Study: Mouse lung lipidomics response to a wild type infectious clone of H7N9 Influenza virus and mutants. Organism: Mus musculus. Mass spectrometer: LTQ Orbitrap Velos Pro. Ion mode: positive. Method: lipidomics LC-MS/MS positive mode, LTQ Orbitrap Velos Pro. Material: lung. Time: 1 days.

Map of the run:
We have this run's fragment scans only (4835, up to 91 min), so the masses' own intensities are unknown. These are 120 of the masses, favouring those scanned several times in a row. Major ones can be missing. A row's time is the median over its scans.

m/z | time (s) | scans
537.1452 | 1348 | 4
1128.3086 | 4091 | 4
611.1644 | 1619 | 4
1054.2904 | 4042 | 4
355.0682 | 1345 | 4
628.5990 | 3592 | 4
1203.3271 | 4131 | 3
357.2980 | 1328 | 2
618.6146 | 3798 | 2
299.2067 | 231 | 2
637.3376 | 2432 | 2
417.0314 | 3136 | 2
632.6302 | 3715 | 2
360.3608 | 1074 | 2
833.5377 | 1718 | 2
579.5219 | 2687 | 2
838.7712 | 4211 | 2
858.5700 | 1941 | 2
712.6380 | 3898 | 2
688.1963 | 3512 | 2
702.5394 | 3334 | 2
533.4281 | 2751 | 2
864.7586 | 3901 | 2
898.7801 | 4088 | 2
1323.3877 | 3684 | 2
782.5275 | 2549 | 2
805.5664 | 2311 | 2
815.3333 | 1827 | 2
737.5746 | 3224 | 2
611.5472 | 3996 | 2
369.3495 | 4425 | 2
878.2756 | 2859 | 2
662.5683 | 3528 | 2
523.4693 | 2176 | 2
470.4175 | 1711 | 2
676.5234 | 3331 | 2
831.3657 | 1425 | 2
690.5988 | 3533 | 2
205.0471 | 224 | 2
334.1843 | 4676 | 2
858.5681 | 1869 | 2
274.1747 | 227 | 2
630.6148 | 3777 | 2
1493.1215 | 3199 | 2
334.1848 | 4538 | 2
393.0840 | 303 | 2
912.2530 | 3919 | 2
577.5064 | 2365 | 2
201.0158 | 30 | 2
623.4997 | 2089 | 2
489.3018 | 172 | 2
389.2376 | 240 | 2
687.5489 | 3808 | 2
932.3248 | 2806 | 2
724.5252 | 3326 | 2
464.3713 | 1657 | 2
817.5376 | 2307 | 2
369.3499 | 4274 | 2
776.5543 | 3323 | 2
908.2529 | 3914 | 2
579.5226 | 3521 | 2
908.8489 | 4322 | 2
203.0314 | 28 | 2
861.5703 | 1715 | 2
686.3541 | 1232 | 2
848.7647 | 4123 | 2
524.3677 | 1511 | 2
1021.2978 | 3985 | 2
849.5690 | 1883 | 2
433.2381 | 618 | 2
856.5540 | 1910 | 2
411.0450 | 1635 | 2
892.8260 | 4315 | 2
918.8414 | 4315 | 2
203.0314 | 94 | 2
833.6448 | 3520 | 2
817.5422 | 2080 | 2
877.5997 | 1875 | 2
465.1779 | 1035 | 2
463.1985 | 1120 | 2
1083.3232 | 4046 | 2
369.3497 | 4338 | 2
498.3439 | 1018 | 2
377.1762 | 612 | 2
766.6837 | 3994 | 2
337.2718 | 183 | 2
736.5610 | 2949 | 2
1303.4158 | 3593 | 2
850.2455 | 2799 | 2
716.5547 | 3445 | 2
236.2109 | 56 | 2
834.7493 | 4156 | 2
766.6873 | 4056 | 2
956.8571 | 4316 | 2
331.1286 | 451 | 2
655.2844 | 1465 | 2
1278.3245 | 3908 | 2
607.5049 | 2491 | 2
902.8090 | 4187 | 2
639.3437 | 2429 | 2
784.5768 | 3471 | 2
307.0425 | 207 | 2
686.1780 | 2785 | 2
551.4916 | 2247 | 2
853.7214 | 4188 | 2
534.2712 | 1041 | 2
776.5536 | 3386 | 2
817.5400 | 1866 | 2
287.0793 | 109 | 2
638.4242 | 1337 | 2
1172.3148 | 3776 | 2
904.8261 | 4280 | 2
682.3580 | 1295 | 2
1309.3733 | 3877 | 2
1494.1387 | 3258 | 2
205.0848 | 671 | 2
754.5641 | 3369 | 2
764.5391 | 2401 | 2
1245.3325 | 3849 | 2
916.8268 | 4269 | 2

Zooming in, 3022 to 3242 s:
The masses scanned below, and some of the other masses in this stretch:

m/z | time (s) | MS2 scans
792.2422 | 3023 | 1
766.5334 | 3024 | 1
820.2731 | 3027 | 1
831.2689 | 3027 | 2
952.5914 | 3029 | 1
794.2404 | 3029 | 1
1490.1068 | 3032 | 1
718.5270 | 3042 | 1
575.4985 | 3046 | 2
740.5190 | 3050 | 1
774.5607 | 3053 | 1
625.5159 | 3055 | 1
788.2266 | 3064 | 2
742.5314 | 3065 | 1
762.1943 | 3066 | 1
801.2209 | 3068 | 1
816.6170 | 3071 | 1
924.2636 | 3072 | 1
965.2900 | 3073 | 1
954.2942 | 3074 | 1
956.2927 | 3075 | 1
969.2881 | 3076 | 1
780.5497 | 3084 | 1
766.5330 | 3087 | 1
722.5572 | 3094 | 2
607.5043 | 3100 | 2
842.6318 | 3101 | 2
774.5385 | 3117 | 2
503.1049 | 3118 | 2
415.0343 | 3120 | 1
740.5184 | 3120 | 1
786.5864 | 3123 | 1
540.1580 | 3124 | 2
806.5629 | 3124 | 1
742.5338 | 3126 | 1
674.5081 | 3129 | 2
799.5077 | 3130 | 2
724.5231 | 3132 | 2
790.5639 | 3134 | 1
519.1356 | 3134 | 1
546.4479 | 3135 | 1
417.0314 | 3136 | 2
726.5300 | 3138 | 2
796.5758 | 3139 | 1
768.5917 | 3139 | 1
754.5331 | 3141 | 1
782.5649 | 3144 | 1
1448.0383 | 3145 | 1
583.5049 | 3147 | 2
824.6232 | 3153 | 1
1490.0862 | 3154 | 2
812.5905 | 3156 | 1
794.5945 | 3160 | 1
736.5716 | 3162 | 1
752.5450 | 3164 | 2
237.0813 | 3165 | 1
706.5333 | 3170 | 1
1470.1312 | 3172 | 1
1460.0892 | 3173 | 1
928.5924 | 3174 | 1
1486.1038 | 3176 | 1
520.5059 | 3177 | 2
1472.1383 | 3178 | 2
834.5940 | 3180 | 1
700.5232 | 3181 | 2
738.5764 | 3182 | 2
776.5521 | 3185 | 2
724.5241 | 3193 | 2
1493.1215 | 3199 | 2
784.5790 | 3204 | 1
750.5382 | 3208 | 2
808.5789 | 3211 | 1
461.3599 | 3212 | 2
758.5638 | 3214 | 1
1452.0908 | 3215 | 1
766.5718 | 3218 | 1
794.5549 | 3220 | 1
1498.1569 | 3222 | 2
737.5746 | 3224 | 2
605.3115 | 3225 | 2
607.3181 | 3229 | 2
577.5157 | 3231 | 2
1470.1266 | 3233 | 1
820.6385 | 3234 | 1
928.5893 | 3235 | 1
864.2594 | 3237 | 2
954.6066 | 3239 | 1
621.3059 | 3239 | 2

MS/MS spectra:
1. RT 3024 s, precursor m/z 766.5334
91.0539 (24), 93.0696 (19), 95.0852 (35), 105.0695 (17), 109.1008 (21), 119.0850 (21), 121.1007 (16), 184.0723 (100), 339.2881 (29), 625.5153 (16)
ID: Ion formula C43H77NO8P+; adduct and structure open. Estimated probability 0.99.
Fragment ions: 625.5153: C41H69O4+ | 339.2881: C21H39O3+ | 184.0723: C5H15NO4P+ | 121.1007: C9H13+ | 119.0850: C9H11+ | 109.1008: C8H13+ | 105.0695: C8H9+ | 95.0852: C7H11+ | 93.0696: C7H9+ | 91.0539: C7H7+

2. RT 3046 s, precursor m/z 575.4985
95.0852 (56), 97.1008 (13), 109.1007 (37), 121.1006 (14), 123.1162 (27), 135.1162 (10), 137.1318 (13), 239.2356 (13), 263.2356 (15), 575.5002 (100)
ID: Ion C37H67O4+, likely [M+H-H2O]+ of C37H68O5; structure open. Estimated probability 0.95. Class: Glycerolipids.
Fragment ions: 575.5002: C37H67O4+ (precursor) | 263.2356: C18H31O+ | 239.2356: C16H31O+ | 137.1318: C10H17+ | 135.1162: C10H15+ | 123.1162: C9H15+ | 121.1006: C9H13+ | 109.1007: C8H13+ | 97.1008: C7H13+ | 95.0852: C7H11+

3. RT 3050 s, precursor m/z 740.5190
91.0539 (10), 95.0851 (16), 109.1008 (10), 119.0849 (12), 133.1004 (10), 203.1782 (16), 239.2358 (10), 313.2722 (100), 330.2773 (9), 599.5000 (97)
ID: Ion formula C41H75NO8P+; adduct and structure open. Estimated probability 1.00.
Fragment ions: 599.5000: C39H67O4+ | 330.2773: C22H36NO+ | 313.2722: C19H37O3+ | 239.2358: C16H31O+ | 203.1782: C15H23+ | 133.1004: C10H13+ | 119.0849: C9H11+ | 109.1008: C8H13+ | 95.0851: C7H11+ | 91.0539: C7H7+

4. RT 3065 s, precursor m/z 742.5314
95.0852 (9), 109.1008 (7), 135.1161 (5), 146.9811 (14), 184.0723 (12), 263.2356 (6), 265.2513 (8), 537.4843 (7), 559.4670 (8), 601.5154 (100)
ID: Ion formula C41H77NO8P+; adduct and structure open. Estimated probability 1.00.
Fragment ions: 601.5154: C39H69O4+ | 537.4843: C34H65O4+ | 265.2513: C18H33O+ | 263.2356: C18H31O+ | 184.0723: C5H15NO4P+ | 135.1161: C10H15+ | 109.1008: C8H13+ | 95.0852: C7H11+

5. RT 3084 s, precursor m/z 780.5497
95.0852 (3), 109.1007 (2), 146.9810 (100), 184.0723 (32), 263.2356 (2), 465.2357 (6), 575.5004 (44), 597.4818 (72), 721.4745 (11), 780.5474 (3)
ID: Ion C42H80NNaO8P+, likely [M+Na]+ of C42H80NO8P; structure open. Estimated probability 0.83.
Fragment ions: 780.5474: C42H80NNaO8P+ (precursor) | 721.4745: C39H71NaO8P+ (loss of C3H9N) | 465.2357: C23H39NaO6P+ | 146.9810: C2H5NaO4P+

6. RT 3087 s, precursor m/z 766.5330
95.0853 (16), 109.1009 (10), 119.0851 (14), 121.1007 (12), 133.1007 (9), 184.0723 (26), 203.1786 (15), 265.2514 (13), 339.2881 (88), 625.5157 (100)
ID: Ion formula C43H77NO8P+; adduct and structure open. Estimated probability 1.00.
Fragment ions: 625.5157: C41H69O4+ | 339.2881: C21H39O3+ | 265.2514: C18H33O+ | 203.1786: C15H23+ | 184.0723: C5H15NO4P+ | 133.1007: C10H13+ | 121.1007: C9H13+ | 119.0851: C9H11+ | 109.1009: C8H13+ | 95.0853: C7H11+

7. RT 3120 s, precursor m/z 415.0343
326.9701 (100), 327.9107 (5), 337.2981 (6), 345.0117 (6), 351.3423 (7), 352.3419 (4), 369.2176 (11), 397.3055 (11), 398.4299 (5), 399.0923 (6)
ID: Reads as inorganic or metal-containing ion. A better scan would help confirm this. Estimated probability 0.78.

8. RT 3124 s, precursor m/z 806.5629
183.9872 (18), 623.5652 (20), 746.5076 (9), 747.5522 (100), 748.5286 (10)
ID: Tentatively the lipid PC 38:6 (C46H80NO8P, [M+H]+). A better scan would help confirm this. Estimated probability 0.57.
Fragment ions: 747.5522: C44H78NO6P+• | 746.5076: C43H73NO7P+ (loss of C3H8O)

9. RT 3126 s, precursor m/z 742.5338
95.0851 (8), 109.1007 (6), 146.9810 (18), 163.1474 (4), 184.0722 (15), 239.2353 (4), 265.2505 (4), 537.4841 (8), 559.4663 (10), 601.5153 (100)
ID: Ion formula C41H77NO8P+; adduct and structure open. Estimated probability 1.00. Class: Glycerophospholipids.
Fragment ions: 601.5153: C39H69O4+ | 537.4841: C34H65O4+ | 184.0722: C5H15NO4P+ | 109.1007: C8H13+ | 95.0851: C7H11+

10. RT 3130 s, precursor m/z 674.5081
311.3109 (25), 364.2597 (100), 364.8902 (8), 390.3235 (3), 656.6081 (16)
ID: Ion C37H73NO7P+, likely [M+H-H2O]+ of C37H74NO8P; structure open. Estimated probability 0.71.
Fragment ions: 364.2597: C18H39NO4P+

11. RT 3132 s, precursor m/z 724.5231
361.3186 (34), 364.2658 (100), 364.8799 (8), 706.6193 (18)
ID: Ion formula C41H75NO7P+; adduct and structure open. A better scan would help confirm this.

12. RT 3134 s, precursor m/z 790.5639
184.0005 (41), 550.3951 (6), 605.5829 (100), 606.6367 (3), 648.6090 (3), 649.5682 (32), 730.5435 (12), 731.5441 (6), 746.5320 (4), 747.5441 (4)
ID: Tentative composition C44H82NNaO7P+. This ion alone may not settle the call. Estimated probability 0.52.
Fragment ions: 649.5682: C41H78O3P+ | 550.3951: C30H58NNaO4P+

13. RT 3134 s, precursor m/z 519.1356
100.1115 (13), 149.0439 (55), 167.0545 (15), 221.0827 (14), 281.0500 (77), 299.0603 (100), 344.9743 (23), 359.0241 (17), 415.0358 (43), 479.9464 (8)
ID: By mass alone: 149.0439 C5H9O5+, 100.1115 C6H14N+. No confident formula. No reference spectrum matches.

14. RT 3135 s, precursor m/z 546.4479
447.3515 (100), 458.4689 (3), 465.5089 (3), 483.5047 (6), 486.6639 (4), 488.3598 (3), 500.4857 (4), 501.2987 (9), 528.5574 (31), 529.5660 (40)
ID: Tentative composition C34H60NO4+.

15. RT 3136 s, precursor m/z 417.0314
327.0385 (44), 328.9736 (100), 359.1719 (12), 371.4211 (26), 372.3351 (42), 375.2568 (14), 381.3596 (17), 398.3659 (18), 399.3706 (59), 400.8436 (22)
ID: Reads as inorganic or metal-containing ion. A better scan would help confirm this. Estimated probability 0.78.

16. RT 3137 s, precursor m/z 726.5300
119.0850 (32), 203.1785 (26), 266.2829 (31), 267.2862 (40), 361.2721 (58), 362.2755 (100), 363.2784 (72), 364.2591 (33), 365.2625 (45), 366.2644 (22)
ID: Tentative composition C41H75NO7P+. What was isolated is the M+2 isotope of that ion. Estimated probability 0.81.

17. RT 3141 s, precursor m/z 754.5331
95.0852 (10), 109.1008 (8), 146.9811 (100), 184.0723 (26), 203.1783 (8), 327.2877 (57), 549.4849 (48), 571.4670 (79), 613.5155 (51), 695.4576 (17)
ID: Ion formula C42H77NO8P+; adduct and structure open.

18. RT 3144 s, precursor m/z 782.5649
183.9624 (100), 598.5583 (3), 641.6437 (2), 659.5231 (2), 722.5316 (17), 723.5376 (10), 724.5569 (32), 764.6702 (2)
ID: Tentatively the lipid PC 36:4 (C44H80NO8P, [M+H]+). A better scan would help confirm this. Estimated probability 0.67.
Fragment ions: 183.9624: C2H3NO7P+

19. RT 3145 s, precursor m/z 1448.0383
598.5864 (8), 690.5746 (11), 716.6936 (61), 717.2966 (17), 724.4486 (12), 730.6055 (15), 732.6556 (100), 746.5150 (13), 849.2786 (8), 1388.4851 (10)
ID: Tentative composition C82H149N2O14P2+. This ion alone may not settle the call. Much of the strong signal is not assigned to this ion.

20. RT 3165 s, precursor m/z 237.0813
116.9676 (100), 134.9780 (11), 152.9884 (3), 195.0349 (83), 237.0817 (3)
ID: Reads as inorganic or metal-containing ion. Estimated probability 0.93.

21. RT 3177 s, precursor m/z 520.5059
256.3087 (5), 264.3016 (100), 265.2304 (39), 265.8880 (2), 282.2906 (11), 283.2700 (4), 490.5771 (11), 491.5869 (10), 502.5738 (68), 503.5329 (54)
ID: Ion formula C34H66NO2+; adduct and structure open. A better scan would help confirm this. Much of the strong signal is not assigned to this ion.

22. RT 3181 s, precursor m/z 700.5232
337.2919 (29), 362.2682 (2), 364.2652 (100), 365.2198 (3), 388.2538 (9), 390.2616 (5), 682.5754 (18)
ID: Ion formula C39H75NO7P+; adduct and structure open. A better scan would help confirm this.

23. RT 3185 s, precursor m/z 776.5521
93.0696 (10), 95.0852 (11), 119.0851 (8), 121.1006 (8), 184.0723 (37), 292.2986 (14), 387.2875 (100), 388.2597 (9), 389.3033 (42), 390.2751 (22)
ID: Ion formula C45H79NO7P+; adduct and structure open. Estimated probability 1.00.
Fragment ions: 390.2751: C20H41NO4P+ | 389.3033: C25H41O3+ | 388.2597: C20H39NO4P+ | 387.2875: C25H39O3+ | 292.2986: C20H38N+ | 184.0723: C5H15NO4P+ | 121.1006: C9H13+ | 119.0851: C9H11+ | 95.0852: C7H11+ | 93.0696: C7H9+

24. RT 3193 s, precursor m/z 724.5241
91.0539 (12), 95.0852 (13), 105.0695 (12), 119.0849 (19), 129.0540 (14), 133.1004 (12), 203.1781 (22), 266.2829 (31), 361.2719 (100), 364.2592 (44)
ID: Ion formula C41H75NO7P+; adduct and structure open. Estimated probability 1.00.
Fragment ions: 364.2592: C18H39NO4P+ | 361.2719: C23H37O3+ | 266.2829: C18H36N+ | 203.1781: C15H23+ | 133.1004: C10H13+ | 129.0540: C6H9O3+ | 119.0849: C9H11+ | 105.0695: C8H9+ | 95.0852: C7H11+ | 91.0539: C7H7+

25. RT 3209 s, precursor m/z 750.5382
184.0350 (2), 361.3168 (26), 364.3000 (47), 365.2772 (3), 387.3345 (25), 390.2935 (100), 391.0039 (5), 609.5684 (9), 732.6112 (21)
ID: Tentative composition C43H77NO7P+.

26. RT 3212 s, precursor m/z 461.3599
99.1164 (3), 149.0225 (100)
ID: Tentative composition C29H49O4+. Estimated probability 0.72.
Fragment ions: 149.0225: C8H5O3+
Ranked candidates for C29H48O4 [M+H]+: 1-O-decyl 2-O-undecyl benzene-1,2-dicarboxylate, CCCCCCCCCCCOC(=O)c1ccccc1C(=O)OCCCCCCCCCC: 0.16 | something else: 0.84

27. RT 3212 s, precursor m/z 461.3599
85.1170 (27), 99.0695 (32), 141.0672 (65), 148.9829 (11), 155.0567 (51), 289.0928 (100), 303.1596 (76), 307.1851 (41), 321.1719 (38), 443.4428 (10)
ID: Tentative composition C29H49O4+. A better scan would help confirm this. Much of the strong signal is not assigned to this ion.

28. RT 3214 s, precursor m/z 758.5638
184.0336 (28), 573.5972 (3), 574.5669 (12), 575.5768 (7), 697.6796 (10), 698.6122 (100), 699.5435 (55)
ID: Tentative composition C42H81NO8P+. This ion alone may not settle the call. Much of the strong signal is not assigned to this ion.

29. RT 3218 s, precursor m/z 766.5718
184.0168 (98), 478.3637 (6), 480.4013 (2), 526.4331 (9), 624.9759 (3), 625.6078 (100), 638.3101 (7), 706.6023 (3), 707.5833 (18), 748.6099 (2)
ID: Tentative composition C44H81NO7P+.

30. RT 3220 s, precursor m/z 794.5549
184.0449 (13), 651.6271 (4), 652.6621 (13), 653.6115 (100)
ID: Tentative composition C45H79NO8P+. What was isolated is the M+2 isotope of that ion.

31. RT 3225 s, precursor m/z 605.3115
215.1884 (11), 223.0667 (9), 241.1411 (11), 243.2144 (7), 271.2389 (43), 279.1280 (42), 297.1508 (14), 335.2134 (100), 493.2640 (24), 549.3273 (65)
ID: [M+H]+ of C33H50O6P2, probably Bis (2,4-di-tert-butylphenyl) pentaerythritol diphosphite, CC(C)(C)c1ccc(OP2OCC3(CO2)COP(Oc2ccc(C(C)(C)C)cc2C(C)(C)C)OC3)c(C(C)(C)C)c1. Estimated probability 0.73. Class: Benzene and substituted derivatives. A better scan would help confirm this.
Ranked candidates for C33H50O6P2 [M+H]+: Bis (2,4-di-tert-butylphenyl) pentaerythritol diphosphite, CC(C)(C)c1ccc(OP2OCC3(CO2)COP(Oc2ccc(C(C)(C)C)cc2C(C)(C)C)OC3)c(C(C)(C)C)c1: 0.73 | something else: 0.27

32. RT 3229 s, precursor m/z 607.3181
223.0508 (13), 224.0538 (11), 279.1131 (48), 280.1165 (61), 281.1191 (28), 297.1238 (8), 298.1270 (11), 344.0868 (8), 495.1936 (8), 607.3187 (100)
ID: Tentative composition C33H51O6P2+. What was isolated is the M+2 isotope of that ion.

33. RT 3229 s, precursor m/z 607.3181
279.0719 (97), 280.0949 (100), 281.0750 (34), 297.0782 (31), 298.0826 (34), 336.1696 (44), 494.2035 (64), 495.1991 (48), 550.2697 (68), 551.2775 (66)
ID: Tentative composition C33H51O6P2+. What was isolated is the M+2 isotope of that ion.

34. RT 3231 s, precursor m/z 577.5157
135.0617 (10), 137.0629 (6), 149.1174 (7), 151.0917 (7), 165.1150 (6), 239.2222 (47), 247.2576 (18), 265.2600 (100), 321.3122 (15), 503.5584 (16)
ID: Ion formula C37H69O4+; adduct and structure open. A better scan would help confirm this. Much of the strong signal is not assigned to this ion.

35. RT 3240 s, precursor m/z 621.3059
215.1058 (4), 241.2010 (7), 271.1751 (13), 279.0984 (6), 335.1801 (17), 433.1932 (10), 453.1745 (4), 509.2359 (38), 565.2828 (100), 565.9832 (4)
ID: Ion C33H51O7P2+, likely [M+H]+ of C33H50O7P2; structure open. A better scan would help confirm this. Estimated probability 0.89.
Fragment ions: 565.2828: C30H47O6P2+ (loss of C3H4O) | 509.2359: C30H39O3P2+
Ranked candidates for C33H50O7P2 [M+H]+: CC(C)(C)c1ccc(OP2OCC3(CO2)COP(=O)(Oc2ccc(C(C)(C)C)cc2C(C)(C)C)OC3)c(C(C)(C)C)c1: 0.29 | CC(C)(C)c1ccc(OP2(=O)OCC3(CO2)COP(=O)(c2ccc(C(C)(C)C)cc2C(C)(C)C)OC3)c(C(C)(C)C)c1 (in silico): 0.03 | something else: 0.68

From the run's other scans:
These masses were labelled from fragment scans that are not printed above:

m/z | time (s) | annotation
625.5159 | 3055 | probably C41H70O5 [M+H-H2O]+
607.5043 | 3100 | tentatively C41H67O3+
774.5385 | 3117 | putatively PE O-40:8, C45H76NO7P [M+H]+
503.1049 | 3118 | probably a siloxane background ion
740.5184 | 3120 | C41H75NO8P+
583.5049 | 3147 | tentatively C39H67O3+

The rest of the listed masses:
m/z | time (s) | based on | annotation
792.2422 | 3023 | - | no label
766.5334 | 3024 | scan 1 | C43H77NO8P+
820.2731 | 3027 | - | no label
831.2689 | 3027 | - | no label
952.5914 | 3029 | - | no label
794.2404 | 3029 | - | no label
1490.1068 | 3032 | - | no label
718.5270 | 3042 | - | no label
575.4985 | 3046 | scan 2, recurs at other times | probably C37H68O5 [M+H-H2O]+ (perhaps background, or a peak's tail)
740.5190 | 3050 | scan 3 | C41H75NO8P+
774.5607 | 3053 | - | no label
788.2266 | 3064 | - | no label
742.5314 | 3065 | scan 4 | C41H77NO8P+
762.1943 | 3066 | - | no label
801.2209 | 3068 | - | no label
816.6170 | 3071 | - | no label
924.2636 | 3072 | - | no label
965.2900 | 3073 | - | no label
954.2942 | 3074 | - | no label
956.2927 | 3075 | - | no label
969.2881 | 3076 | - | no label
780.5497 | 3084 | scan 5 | probably C42H80NO8P [M+Na]+
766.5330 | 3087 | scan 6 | C43H77NO8P+
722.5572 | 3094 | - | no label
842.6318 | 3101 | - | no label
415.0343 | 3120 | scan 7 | probably an inorganic or metal-containing ion
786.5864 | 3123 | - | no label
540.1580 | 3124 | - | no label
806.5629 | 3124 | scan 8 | tentatively PC 38:6, C46H80NO8P [M+H]+
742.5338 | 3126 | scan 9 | C41H77NO8P+
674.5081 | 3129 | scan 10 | probably C37H74NO8P [M+H-H2O]+
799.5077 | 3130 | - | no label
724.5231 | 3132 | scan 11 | probably C41H75NO7P+
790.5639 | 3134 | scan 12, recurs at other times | tentatively C44H82NNaO7P+ (perhaps background, or a peak's tail)
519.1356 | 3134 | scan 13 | no label
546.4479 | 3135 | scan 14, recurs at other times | tentatively C34H60NO4+ (perhaps background, or a peak's tail)
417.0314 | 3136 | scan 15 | probably an inorganic or metal-containing ion
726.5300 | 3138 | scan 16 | perhaps an isotope peak of C41H75NO7P+
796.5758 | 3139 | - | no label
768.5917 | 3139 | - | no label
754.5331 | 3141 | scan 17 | probably C42H77NO8P+
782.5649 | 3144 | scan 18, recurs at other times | tentatively PC 36:4, C44H80NO8P [M+H]+ (perhaps background, or a peak's tail)
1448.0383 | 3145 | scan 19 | tentatively C82H149N2O14P2+ (the spectrum may be mixed)
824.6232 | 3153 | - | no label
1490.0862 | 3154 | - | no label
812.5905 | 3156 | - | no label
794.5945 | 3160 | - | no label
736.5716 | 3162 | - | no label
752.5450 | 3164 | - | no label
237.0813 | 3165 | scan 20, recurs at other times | probably an inorganic or metal-containing ion (perhaps background, or a peak's tail)
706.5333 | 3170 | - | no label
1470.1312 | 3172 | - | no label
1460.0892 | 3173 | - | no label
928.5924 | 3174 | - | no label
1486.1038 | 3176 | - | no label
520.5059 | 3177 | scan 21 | probably C34H66NO2+ (the spectrum may be mixed)
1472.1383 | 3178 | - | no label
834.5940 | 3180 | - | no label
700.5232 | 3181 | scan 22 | probably C39H75NO7P+
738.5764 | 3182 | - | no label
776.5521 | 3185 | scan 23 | C45H79NO7P+
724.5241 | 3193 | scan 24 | C41H75NO7P+
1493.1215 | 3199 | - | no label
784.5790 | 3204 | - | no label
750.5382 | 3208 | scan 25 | tentatively C43H77NO7P+
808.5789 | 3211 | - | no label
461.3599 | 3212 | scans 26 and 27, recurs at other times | tentatively C29H49O4+ (perhaps background, or a peak's tail)
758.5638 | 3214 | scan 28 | tentatively C42H81NO8P+ (the spectrum may be mixed)
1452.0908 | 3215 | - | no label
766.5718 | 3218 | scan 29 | tentatively C44H81NO7P+
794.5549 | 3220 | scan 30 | perhaps an isotope peak of C45H79NO8P+
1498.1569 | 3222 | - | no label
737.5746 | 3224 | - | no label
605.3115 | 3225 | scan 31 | likely Bis (2,4-di-tert-butylphenyl) pentaerythritol diphosphite, C33H50O6P2 [M+H]+, usually a lab contaminant
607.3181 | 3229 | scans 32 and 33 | perhaps an isotope peak of C33H51O6P2+
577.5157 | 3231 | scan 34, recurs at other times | probably C37H69O4+ (the spectrum may be mixed) (perhaps background, or a peak's tail)
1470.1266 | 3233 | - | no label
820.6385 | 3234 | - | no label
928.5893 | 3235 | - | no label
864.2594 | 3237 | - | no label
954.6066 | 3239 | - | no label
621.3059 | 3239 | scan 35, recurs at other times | probably C33H50O7P2 [M+H]+ (perhaps background, or a peak's tail)